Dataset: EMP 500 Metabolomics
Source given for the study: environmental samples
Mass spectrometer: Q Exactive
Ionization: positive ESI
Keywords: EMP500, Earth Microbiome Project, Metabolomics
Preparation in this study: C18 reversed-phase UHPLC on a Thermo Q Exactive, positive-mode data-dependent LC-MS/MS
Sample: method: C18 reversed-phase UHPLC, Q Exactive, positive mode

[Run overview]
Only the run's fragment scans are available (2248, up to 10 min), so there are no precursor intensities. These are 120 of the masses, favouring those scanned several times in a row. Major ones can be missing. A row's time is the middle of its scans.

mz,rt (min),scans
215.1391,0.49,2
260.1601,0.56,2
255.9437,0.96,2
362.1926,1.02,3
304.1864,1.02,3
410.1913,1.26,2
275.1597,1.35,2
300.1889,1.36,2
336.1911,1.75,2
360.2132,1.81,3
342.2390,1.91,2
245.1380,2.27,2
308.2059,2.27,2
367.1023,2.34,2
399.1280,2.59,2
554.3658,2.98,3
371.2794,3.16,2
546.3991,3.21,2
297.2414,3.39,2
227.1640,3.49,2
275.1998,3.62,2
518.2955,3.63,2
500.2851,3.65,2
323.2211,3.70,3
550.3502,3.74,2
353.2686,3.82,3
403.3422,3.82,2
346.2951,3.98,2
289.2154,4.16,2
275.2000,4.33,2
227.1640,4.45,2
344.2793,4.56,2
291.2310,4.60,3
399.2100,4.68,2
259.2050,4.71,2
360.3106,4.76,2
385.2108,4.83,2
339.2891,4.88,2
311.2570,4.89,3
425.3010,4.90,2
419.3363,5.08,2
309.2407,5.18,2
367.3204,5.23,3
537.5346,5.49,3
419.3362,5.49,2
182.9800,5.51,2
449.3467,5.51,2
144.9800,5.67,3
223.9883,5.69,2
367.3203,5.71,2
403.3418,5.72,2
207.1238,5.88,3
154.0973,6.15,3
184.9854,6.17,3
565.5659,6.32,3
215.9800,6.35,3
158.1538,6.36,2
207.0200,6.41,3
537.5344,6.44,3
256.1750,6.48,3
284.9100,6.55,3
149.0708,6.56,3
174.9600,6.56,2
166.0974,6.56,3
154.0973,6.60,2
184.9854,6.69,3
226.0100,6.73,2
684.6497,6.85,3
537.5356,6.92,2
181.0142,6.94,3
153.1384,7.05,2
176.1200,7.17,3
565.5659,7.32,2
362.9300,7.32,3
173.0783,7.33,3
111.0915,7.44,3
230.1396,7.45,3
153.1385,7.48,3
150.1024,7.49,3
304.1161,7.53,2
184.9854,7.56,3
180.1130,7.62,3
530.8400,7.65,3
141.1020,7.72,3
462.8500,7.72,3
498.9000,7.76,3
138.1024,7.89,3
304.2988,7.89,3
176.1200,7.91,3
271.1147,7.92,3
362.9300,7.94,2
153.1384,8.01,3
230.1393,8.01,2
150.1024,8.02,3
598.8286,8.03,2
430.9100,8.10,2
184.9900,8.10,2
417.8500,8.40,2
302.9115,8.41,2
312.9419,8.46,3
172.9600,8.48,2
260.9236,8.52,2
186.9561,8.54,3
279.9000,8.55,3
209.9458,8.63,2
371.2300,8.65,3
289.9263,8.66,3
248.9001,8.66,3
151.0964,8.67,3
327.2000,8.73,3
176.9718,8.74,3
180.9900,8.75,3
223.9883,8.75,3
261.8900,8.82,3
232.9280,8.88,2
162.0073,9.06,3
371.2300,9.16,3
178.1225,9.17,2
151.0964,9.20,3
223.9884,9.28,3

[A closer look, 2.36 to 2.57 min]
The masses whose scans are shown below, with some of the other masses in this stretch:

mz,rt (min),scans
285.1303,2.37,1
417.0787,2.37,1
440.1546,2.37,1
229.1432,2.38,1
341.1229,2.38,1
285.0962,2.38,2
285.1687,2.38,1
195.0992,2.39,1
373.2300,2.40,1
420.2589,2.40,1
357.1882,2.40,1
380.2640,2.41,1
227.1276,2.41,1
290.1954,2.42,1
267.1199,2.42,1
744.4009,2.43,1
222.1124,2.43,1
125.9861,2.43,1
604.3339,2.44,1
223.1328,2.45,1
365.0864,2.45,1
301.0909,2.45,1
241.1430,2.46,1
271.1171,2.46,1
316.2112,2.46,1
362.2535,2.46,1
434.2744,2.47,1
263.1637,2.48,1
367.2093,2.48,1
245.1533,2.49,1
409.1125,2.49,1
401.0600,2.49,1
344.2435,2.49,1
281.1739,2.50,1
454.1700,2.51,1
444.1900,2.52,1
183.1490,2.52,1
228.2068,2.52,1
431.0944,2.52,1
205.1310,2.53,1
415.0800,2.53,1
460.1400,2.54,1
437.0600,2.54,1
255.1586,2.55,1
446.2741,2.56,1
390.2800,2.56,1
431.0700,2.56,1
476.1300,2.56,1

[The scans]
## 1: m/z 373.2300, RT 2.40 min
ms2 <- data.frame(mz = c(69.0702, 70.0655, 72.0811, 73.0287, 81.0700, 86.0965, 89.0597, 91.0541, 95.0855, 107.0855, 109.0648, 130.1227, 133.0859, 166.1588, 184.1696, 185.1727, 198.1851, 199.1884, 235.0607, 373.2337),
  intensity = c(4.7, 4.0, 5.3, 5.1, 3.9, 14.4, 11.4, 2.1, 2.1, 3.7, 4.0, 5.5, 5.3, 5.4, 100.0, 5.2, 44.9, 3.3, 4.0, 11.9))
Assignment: Low-mass fragments fit 166.1588 C11H20N+, 133.0859 C6H13O3+, 130.1227 C7H16NO+, 89.0597 C4H9O2+, 86.0965 C5H12N+, 73.0287 C3H5O2+, 72.0811 C4H10N+.

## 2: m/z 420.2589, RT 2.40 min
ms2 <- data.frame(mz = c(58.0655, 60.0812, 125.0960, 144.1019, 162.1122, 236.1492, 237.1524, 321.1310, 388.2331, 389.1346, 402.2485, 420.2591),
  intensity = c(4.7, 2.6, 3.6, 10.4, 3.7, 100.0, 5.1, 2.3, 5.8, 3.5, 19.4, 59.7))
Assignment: Ion formula probably C20H38NO8+. Confidence 0.58.
Peak formulas, by exact mass: 420.2591 C20H38NO8+ (precursor) | 402.2485 C20H36NO7+ (loss of H2O) | 388.2331 C19H34NO7+ (loss of CH4O) | 236.1492 C10H22NO5+ | 144.1019 C7H14NO2+ | 58.0655 C3H8N+

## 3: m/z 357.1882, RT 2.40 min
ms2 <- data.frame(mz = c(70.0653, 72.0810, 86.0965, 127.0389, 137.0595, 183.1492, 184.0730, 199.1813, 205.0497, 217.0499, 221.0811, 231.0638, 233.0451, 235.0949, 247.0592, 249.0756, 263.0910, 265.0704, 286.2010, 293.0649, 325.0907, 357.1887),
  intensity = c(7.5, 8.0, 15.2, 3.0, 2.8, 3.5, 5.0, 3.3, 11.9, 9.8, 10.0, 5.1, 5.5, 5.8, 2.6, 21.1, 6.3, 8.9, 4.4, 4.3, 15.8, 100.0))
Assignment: Low-mass fragments fit 86.0965 C5H12N+, 72.0810 C4H10N+, 70.0653 C4H8N+.

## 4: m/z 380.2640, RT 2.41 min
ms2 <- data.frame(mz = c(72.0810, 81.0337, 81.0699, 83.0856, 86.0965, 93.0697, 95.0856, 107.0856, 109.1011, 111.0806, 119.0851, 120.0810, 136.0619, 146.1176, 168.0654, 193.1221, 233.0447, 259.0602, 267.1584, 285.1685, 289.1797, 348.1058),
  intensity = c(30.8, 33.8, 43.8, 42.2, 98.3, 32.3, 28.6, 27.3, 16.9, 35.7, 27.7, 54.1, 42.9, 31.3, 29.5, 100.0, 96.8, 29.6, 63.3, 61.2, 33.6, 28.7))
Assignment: Ion formula C18H38NO7+; adduct and structure open. This scan alone may not settle the call. Confidence 0.93.
Peak formulas, by exact mass: 285.1685 C15H25O5+ | 267.1584 C15H23O4+ | 193.1221 C12H17O2+ | 168.0654 C8H10NO3+ | 119.0851 C9H11+ | 111.0806 C7H11O+ | 109.1011 C8H13+ | 107.0856 C8H11+ | 95.0856 C7H11+ | 93.0697 C7H9+ | 83.0856 C6H11+ | 81.0699 C6H9+ | 81.0337 C5H5O+

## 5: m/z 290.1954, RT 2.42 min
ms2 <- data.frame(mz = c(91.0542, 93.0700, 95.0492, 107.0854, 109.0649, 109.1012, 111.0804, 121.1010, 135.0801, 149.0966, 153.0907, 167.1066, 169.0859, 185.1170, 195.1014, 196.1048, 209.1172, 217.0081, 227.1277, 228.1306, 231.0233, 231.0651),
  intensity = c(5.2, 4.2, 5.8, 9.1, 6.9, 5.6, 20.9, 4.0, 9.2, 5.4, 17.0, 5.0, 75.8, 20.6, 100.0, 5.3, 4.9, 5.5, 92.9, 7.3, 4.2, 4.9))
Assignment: Likely formula C14H24O5 ([M+NH4]+, ion C14H28NO5+). Confidence 0.97.
Peak formulas, by exact mass: 227.1277 C12H19O4+ | 209.1172 C12H17O3+ | 195.1014 C11H15O3+ | 185.1170 C10H17O3+ | 153.0907 C9H13O2+ | 149.0966 C10H13O+ | 135.0801 C9H11O+ | 121.1010 C9H13+ | 111.0804 C7H11O+ | 109.1012 C8H13+ | 109.0649 C7H9O+ | 107.0854 C8H11+ | 95.0492 C6H7O+ | 93.0700 C7H9+ | 91.0542 C7H7+

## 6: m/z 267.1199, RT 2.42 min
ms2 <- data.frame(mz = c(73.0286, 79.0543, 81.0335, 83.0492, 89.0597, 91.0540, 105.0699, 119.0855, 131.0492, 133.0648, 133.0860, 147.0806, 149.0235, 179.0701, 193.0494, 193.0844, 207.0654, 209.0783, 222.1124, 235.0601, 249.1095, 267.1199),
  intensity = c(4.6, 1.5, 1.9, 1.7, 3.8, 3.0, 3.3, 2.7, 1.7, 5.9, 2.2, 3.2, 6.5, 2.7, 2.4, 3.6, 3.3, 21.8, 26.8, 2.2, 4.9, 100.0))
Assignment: Ion formula probably C12H20NaO5+. Confidence 0.57.
Peak formulas, by exact mass: 267.1199 C12H20NaO5+ (precursor) | 249.1095 C12H18NaO4+ (loss of H2O) | 209.0783 C9H14NaO4+ (loss of C3H6O) | 193.0844 C9H14NaO3+ (loss of C3H6O2) | 179.0701 C10H11O3+ | 147.0806 C10H11O+ | 133.0860 C6H13O3+ | 133.0648 C9H9O+ | 131.0492 C9H7O+ | 119.0855 C9H11+ | 105.0699 C8H9+ | 91.0540 C7H7+ | 89.0597 C4H9O2+ | 83.0492 C5H7O+ | 81.0335 C5H5O+ | 79.0543 C6H7+ | 73.0286 C3H5O2+

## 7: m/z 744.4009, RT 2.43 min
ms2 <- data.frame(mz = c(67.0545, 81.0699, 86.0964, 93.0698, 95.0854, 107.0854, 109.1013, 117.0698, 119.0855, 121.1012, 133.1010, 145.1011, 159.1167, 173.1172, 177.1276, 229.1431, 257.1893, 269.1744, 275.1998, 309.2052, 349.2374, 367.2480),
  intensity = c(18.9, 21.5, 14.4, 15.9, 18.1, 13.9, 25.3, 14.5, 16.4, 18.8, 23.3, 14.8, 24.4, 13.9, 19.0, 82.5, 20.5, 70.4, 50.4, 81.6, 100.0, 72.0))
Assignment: Likely formula C33H58O17 ([M+NH4]+, ion C33H62NO17+). Confidence 0.84.
Peak formulas, by exact mass: 367.2480 C21H35O5+ | 349.2374 C21H33O4+ | 309.2052 C18H29O4+ | 275.1998 C18H27O2+ | 269.1744 C15H25O4+ | 257.1893 C18H25O+ | 229.1431 C12H21O4+ | 177.1276 C12H17O+ | 173.1172 C9H17O3+ | 159.1167 C12H15+ | 145.1011 C11H13+ | 133.1010 C10H13+ | 121.1012 C9H13+ | 119.0855 C9H11+ | 117.0698 C9H9+ | 109.1013 C8H13+ | 107.0854 C8H11+ | 95.0854 C7H11+ | 93.0698 C7H9+ | 81.0699 C6H9+ | 67.0545 C5H7+

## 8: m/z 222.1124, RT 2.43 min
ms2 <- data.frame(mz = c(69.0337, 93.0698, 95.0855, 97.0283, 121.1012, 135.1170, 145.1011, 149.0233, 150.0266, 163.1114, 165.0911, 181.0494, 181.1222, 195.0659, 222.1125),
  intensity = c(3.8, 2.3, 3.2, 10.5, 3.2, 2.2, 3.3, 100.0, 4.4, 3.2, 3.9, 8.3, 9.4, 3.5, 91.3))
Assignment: Ion formula C12H16NO3+; adduct and structure open. Confidence 1.00. Likely class: Benzene and substituted derivatives.
Peak formulas, by exact mass: 222.1125 C12H16NO3+ (precursor) | 149.0233 C8H5O3+ (loss of C4H11N) | 97.0283 C5H5O2+

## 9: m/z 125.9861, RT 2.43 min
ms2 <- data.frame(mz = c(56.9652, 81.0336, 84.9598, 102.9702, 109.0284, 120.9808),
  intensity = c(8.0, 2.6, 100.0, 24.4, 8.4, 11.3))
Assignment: Probably not a sample metabolite as such: calcium adduct ion, CaC3H4NO2+. Confidence 0.65.

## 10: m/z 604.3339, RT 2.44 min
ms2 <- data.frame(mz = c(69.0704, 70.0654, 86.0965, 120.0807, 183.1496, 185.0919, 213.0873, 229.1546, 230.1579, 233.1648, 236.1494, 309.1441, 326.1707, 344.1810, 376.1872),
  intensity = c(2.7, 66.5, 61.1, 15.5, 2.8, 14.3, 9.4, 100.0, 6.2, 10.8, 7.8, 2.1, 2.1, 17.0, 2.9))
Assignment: Likely formula C30H45N5O8 ([M+H]+, ion C30H46N5O8+). Confidence 0.99. Likely class: Polypeptides.
Peak formulas, by exact mass: 344.1810 C15H26N3O6+ | 233.1648 C14H21N2O+ | 229.1546 C11H21N2O3+ | 213.0873 C9H13N2O4+ | 185.0919 C8H13N2O3+ | 120.0807 C8H10N+ | 86.0965 C5H12N+ | 70.0654 C4H8N+

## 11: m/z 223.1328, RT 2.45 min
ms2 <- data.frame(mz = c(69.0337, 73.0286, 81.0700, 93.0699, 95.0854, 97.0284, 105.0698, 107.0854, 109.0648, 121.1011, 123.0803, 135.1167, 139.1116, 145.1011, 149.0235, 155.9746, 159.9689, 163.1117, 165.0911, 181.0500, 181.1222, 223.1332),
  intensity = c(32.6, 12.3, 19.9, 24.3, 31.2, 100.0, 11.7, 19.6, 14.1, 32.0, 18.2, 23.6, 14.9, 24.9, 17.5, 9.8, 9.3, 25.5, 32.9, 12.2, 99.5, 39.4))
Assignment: Ion formula C13H19O3+; adduct and structure open. Confidence 0.99.
Peak formulas, by exact mass: 223.1332 C13H19O3+ (precursor) | 181.1222 C11H17O2+ (loss of C2H2O) | 165.0911 C10H13O2+ (loss of C3H6O) | 163.1117 C11H15O+ (loss of C2H4O2) | 145.1011 C11H13+ (loss of C2H6O3) | 139.1116 C9H15O+ (loss of C4H4O2) | 135.1167 C10H15+ (loss of C3H4O3) | 123.0803 C8H11O+ | 121.1011 C9H13+ | 109.0648 C7H9O+ | 107.0854 C8H11+ | 105.0698 C8H9+ | 97.0284 C5H5O2+ | 95.0854 C7H11+ | 93.0699 C7H9+ | 81.0700 C6H9+ | 73.0286 C3H5O2+ | 69.0337 C4H5O+

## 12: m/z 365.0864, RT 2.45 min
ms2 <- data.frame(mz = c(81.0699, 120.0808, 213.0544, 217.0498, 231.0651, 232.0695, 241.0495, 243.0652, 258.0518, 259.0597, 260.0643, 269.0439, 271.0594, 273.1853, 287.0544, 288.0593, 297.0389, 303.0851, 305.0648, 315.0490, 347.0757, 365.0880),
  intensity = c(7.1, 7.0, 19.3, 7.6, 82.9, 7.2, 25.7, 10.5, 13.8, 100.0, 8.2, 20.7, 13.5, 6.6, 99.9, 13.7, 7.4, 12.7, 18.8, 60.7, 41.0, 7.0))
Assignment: Likely formula C17H16O9 ([M+H]+, ion C17H17O9+). Confidence 0.98.
Peak formulas, by exact mass: 365.0880 C17H17O9+ (precursor) | 347.0757 C17H15O8+ (loss of H2O) | 315.0490 C16H11O7+ | 305.0648 C15H13O7+ (loss of C2H4O2) | 303.0851 C16H15O6+ (loss of CH2O3) | 297.0389 C16H9O6+ | 287.0544 C15H11O6+ (loss of C2H6O3) | 271.0594 C15H11O5+ (loss of C2H6O4) | 269.0439 C15H9O5+ | 259.0597 C14H11O5+ | 258.0518 C14H10O5+• | 243.0652 C14H11O4+ | 241.0495 C14H9O4+ | 231.0651 C13H11O4+ | 217.0498 C12H9O4+ | 213.0544 C13H9O3+ | 81.0699 C6H9+

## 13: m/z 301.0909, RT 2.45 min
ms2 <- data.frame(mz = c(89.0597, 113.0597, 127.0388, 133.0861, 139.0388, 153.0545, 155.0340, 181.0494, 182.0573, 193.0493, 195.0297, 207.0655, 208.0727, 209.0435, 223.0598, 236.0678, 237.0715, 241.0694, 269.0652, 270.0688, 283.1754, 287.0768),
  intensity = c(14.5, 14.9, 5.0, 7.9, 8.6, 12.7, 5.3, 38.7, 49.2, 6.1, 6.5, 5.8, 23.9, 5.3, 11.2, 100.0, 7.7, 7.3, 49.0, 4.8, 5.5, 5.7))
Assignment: Ion formula probably C13H17O8+. Confidence 0.61.
Ranked candidates for C13H16O8 [M+H]+: COC(=O)C1=COC(=O)C2C1C(OC(C)=O)C(O)C2(C)O (0.12) | none of these (0.88)
Peak formulas, by exact mass: 287.0768 C12H15O8+ (loss of CH2) | 269.0652 C12H13O7+ (loss of CH4O) | 241.0694 C11H13O6+ (loss of C2H4O2) | 236.0678 C12H12O5+• | 223.0598 C11H11O5+ (loss of C2H6O3) | 209.0435 C10H9O5+ (loss of C3H8O3) | 208.0727 C11H12O4+• | 207.0655 C11H11O4+ (loss of C2H6O4) | 195.0297 C9H7O5+ | 193.0493 C10H9O4+ | 182.0573 C9H10O4+• | 181.0494 C9H9O4+ | 155.0340 C7H7O4+ | 153.0545 C8H9O3+ | 139.0388 C7H7O3+ | 133.0861 C6H13O3+ | 127.0388 C6H7O3+ | 113.0597 C6H9O2+ | 89.0597 C4H9O2+

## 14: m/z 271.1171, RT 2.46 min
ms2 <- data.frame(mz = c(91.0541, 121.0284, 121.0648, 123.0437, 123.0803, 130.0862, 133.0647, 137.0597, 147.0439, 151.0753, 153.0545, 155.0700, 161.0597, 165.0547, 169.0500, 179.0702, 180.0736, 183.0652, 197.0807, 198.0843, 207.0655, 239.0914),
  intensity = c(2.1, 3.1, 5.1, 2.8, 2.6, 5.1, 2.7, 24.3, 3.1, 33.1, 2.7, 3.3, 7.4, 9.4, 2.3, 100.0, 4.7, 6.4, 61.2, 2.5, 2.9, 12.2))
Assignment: Likely formula C13H18O6 ([M+H]+, ion C13H19O6+). Confidence 0.96.
Ranked candidates for C13H18O6 [M+H]+: trimethyl hept-3-yne-1,1,7-tricarboxylate, COC(=O)CCCC#CCC(C(=O)OC)C(=O)OC (0.07) | CC=C1C(OC)OC=C(C(=O)OC)C1CC(=O)OC (0.06) | COC(=O)C12CC(=O)CC(CC(=O)C1)C2(OC)OC (0.04) | none of these (0.83)
Peak formulas, by exact mass: 239.0914 C12H15O5+ (loss of CH4O) | 197.0807 C10H13O4+ (loss of C3H6O2) | 183.0652 C9H11O4+ (loss of C4H8O2) | 179.0702 C10H11O3+ (loss of C3H8O3) | 165.0547 C9H9O3+ | 161.0597 C10H9O2+ | 151.0753 C9H11O2+ | 137.0597 C8H9O2+ | 121.0648 C8H9O+

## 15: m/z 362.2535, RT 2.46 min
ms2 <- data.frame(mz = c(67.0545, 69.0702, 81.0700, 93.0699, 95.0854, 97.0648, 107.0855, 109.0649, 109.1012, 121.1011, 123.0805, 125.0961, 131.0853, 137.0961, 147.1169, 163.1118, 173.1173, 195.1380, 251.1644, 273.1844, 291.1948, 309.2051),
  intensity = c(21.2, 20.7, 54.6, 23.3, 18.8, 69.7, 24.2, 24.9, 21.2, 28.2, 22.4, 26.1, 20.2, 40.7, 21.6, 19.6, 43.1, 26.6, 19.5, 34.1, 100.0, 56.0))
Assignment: Likely formula C18H32O6 ([M+NH4]+, ion C18H36NO6+). Confidence 0.98.
Ranked candidates for C18H32O6 [M+NH4]+: delta14-10-PhytoF, CCC(O)C=CC1OC(C(O)CCCCCCCC(=O)O)CC1O (0.13) | delta14-9-PhytoF, CCC(O)C=CC(O)C1CC(O)C(CCCCCCCC(=O)O)O1 (0.09) | delta10-13-PhytoF, CCC1OC(C(O)C=CC(O)CCCCCCCC(=O)O)CC1O (0.04) | FA 18:2+4O, CCC(O)C1CC(O)C(C=CC(O)CCCCCCCC(=O)O)O1 (0.04) | none of these (0.70)
Peak formulas, by exact mass: 309.2051 C18H29O4+ (loss of 2 H2O + NH3) | 291.1948 C18H27O3+ | 273.1844 C18H25O2+ | 251.1644 C15H23O3+ | 195.1380 C12H19O2+ | 173.1173 C9H17O3+ | 163.1118 C11H15O+ | 147.1169 C11H15+ | 137.0961 C9H13O+ | 131.0853 C10H11+ | 125.0961 C8H13O+ | 123.0805 C8H11O+ | 121.1011 C9H13+ | 109.1012 C8H13+ | 109.0649 C7H9O+ | 107.0855 C8H11+ | 97.0648 C6H9O+ | 95.0854 C7H11+ | 93.0699 C7H9+ | 81.0700 C6H9+ | 69.0702 C5H9+ | 67.0545 C5H7+

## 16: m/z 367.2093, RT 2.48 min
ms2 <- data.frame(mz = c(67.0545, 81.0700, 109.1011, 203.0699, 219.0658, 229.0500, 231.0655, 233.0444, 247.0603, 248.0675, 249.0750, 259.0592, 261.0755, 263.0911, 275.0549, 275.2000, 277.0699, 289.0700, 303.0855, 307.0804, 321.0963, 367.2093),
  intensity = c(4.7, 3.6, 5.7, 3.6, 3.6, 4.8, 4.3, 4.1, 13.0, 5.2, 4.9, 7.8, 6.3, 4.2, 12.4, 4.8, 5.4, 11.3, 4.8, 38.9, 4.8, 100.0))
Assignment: Elutes with scan 15, and together they fit one molecule, C18H32O6, as [M+NH4]+ there and [M+Na]+ here. That would make the ion C18H32NaO6+.

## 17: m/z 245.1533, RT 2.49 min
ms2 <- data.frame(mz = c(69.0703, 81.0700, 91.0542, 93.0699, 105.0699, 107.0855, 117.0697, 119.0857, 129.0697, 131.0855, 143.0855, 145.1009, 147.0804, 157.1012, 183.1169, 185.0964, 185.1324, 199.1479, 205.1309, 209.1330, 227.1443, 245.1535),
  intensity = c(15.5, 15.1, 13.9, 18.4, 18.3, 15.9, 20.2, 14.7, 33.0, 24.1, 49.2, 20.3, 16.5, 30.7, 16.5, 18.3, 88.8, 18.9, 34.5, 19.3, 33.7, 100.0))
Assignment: Precursor loses 2 H2O to 209.1330, CH2O2 to 199.1479, C2H4O2 to 185.1324. Low-mass fragments fit 157.1012 C12H13+, 145.1009 C11H13+, 143.0855 C11H11+, 131.0855 C10H11+, 129.0697 C10H9+, 119.0857 C9H11+, 117.0697 C9H9+, 107.0855 C8H11+, 105.0699 C8H9+, 93.0699 C7H9+, 91.0542 C7H7+, 81.0700 C6H9+, 69.0703 C5H9+.

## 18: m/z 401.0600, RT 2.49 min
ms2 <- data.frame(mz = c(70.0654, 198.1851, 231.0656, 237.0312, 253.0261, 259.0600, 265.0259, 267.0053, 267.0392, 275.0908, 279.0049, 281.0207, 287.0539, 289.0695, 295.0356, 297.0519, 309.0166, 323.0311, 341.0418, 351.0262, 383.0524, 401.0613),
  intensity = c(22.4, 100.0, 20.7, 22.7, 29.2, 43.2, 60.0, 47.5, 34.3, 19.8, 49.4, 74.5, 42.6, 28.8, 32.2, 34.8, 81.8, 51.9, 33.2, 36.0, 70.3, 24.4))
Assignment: Likely metal adduct ion. Confidence 0.56.

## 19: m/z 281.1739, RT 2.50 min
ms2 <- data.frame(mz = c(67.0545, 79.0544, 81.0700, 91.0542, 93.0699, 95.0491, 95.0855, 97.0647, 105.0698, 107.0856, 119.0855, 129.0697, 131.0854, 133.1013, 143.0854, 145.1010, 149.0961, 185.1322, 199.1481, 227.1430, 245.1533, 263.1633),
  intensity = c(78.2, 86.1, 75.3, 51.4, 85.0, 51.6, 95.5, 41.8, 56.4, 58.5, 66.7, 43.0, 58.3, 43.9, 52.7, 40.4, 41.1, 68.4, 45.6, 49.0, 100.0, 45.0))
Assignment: Ion formula C16H25O4+; adduct and structure open. Confidence 1.00.
Ranked candidates for C16H24O4 [M+H]+: CC1CCCC=CC2CC(O)CC2C(O)C=CC(=O)O1 (0.18) | none of these (0.82)
Peak formulas, by exact mass: 263.1633 C16H23O3+ (loss of H2O) | 245.1533 C16H21O2+ (loss of 2 H2O) | 227.1430 C16H19O+ (loss of 3 H2O) | 199.1481 C15H19+ | 185.1322 C14H17+ | 149.0961 C10H13O+ | 145.1010 C11H13+ | 143.0854 C11H11+ | 133.1013 C10H13+ | 131.0854 C10H11+ | 129.0697 C10H9+ | 119.0855 C9H11+ | 107.0856 C8H11+ | 105.0698 C8H9+ | 97.0647 C6H9O+ | 95.0855 C7H11+ | 95.0491 C6H7O+ | 93.0699 C7H9+ | 91.0542 C7H7+ | 81.0700 C6H9+ | 79.0544 C6H7+ | 67.0545 C5H7+

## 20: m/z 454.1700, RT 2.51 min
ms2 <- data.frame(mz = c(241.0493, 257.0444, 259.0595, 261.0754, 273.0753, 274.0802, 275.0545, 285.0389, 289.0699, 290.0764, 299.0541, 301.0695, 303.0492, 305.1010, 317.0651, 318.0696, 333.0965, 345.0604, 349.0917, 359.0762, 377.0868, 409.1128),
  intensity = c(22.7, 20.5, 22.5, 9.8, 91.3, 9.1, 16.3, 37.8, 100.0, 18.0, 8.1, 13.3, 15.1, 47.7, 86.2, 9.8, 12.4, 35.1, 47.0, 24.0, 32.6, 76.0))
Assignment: Likely formula C21H24O10 ([M+NH4]+, ion C21H28NO10+). Confidence 0.72.
Peak formulas, by exact mass: 409.1128 C19H21O10+ (loss of C2H7N) | 377.0868 C18H17O9+ | 359.0762 C18H15O8+ | 349.0917 C17H17O8+ | 333.0965 C17H17O7+ | 305.1010 C16H17O6+ | 289.0699 C15H13O6+ | 275.0545 C14H11O6+ | 273.0753 C15H13O5+ | 261.0754 C14H13O5+ | 259.0595 C14H11O5+ | 241.0493 C14H9O4+

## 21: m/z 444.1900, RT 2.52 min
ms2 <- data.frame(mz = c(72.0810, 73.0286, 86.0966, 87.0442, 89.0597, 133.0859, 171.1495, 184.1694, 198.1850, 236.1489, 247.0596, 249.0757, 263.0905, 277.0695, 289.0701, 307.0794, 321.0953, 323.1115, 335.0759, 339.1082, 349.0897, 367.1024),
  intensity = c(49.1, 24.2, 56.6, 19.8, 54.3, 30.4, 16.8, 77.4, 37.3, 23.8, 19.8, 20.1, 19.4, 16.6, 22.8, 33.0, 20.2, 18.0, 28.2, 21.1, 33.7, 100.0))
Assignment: Low-mass fragments fit 171.1495 C9H19N2O+, 133.0859 C6H13O3+, 89.0597 C4H9O2+, 87.0442 C4H7O2+, 86.0966 C5H12N+, 73.0286 C3H5O2+, 72.0810 C4H10N+.

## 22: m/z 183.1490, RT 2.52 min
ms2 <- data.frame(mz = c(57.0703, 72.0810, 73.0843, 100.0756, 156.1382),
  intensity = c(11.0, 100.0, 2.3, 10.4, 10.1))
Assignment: Ion formula C10H19N2O+; adduct and structure open. Confidence 1.00.
Peak formulas, by exact mass: 156.1382 C9H18NO+ (loss of HCN) | 100.0756 C5H10NO+ (loss of C5H9N) | 72.0810 C4H10N+ | 57.0703 C4H9+

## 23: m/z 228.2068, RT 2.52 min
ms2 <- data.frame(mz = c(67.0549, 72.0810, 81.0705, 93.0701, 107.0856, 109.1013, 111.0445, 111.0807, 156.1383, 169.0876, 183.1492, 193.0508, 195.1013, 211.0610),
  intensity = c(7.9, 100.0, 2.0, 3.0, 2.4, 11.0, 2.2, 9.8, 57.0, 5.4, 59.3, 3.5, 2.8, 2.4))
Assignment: Ion formula C12H26N3O+; adduct and structure open. Confidence 0.96.
Peak formulas, by exact mass: 183.1492 C10H19N2O+ (loss of C2H7N) | 156.1383 C9H18NO+ (loss of C3H8N2) | 111.0807 C7H11O+ | 109.1013 C8H13+ | 72.0810 C4H10N+ | 67.0549 C5H7+

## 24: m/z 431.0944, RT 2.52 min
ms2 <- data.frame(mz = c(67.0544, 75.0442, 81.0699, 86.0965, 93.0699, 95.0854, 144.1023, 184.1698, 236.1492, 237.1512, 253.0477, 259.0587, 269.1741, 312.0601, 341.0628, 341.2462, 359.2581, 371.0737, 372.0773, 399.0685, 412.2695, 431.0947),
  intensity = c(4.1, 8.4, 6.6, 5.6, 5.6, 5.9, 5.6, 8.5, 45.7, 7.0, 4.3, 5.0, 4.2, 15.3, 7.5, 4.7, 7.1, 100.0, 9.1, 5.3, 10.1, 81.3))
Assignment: Ion formula probably C19H20NaO10+. Confidence 0.83.
Peak formulas, by exact mass: 431.0947 C19H20NaO10+ (precursor) | 399.0685 C18H16NaO9+ (loss of CH4O) | 371.0737 C17H16NaO8+ (loss of C2H4O2) | 341.0628 C16H14NaO7+ (loss of C3H6O3) | 312.0601 C15H13NaO6+• | 253.0477 C13H10NaO4+ | 95.0854 C7H11+ | 93.0699 C7H9+ | 81.0699 C6H9+ | 75.0442 C3H7O2+ | 67.0544 C5H7+

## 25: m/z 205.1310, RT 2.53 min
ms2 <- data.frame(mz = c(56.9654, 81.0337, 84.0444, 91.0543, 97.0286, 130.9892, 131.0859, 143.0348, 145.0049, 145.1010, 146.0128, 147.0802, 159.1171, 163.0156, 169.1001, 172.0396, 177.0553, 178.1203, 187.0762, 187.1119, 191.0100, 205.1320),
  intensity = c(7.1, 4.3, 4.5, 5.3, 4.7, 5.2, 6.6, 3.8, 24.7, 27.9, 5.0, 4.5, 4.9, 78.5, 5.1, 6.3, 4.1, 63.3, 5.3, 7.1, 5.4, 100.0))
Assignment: Ion formula C10H18N2NaO+; adduct and structure open. This scan alone may not settle the call.

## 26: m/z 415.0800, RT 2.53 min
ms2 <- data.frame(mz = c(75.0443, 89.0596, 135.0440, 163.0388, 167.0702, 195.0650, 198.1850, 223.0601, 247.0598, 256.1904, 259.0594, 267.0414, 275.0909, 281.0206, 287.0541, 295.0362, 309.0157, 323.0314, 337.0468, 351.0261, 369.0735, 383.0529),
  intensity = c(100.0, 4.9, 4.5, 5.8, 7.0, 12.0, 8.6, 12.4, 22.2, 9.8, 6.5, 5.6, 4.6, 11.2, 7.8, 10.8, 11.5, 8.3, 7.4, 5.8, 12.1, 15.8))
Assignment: Precursor loses CH4O to 383.0529. Tentative formulas, best first: C16H19N2O9S+, score 0.69. The first would be C16H18N2O9S as [M+H]+. Under C16H19N2O9S+: assigned product ions: 383.0529 C15H15N2O8S+, 369.0735 C15H17N2O7S+, 323.0314 C13H11N2O6S+, 275.0909 C15H15O5+, 223.0601 C11H11O5+, 195.0650 C10H11O4+, 167.0702 C9H11O3+, 163.0388 C9H7O3+, 135.0440 C8H7O2+, 89.0596 C4H9O2+, 75.0443 C3H7O2+.

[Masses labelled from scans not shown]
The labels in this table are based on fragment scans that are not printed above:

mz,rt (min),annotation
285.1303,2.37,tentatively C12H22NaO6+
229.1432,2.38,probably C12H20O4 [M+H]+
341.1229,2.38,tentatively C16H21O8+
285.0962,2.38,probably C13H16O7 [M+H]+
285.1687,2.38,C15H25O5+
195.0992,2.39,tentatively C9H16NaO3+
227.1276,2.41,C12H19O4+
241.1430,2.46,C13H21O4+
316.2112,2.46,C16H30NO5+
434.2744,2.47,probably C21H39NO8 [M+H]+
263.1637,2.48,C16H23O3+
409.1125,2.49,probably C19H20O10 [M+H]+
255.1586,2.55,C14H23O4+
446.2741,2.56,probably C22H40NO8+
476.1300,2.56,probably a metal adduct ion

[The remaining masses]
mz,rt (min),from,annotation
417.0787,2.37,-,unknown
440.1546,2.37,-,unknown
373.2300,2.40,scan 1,unknown
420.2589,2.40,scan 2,tentatively C20H38NO8+
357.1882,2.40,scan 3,unknown
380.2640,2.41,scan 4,probably C18H38NO7+
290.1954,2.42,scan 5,probably C14H24O5 [M+NH4]+
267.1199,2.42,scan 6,tentatively C12H20NaO5+
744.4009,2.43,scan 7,probably C33H58O17 [M+NH4]+
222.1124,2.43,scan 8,C12H16NO3+
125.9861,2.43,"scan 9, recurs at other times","probably a calcium adduct ion (perhaps background, or a peak's tail)"
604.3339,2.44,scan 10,probably C30H45N5O8 [M+H]+
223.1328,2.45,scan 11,C13H19O3+
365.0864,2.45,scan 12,probably C17H16O9 [M+H]+
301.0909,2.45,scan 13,tentatively C13H17O8+
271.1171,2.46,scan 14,probably C13H18O6 [M+H]+
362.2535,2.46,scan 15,probably C18H32O6 [M+NH4]+
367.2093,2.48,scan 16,tentatively C18H32NaO6+
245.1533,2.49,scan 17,unknown
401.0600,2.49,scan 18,probably a metal adduct ion
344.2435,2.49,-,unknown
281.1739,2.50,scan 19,C16H25O4+
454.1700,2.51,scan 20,probably C21H24O10 [M+NH4]+
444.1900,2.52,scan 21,unknown
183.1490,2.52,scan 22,C10H19N2O+
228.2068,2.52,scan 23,C12H26N3O+
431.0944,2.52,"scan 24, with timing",probably [M+Na]+ of the molecule that gives 409.1125 (C19H20O10)
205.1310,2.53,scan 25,probably C10H18N2NaO+
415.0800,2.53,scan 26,unknown
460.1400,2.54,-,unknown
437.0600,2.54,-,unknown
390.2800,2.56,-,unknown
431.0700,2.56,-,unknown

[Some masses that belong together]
- At 2.49 min, 2 masses probably come from one molecule, C19H20O10: 409.1125 [M+H]+ and 431.0944 [M+Na]+.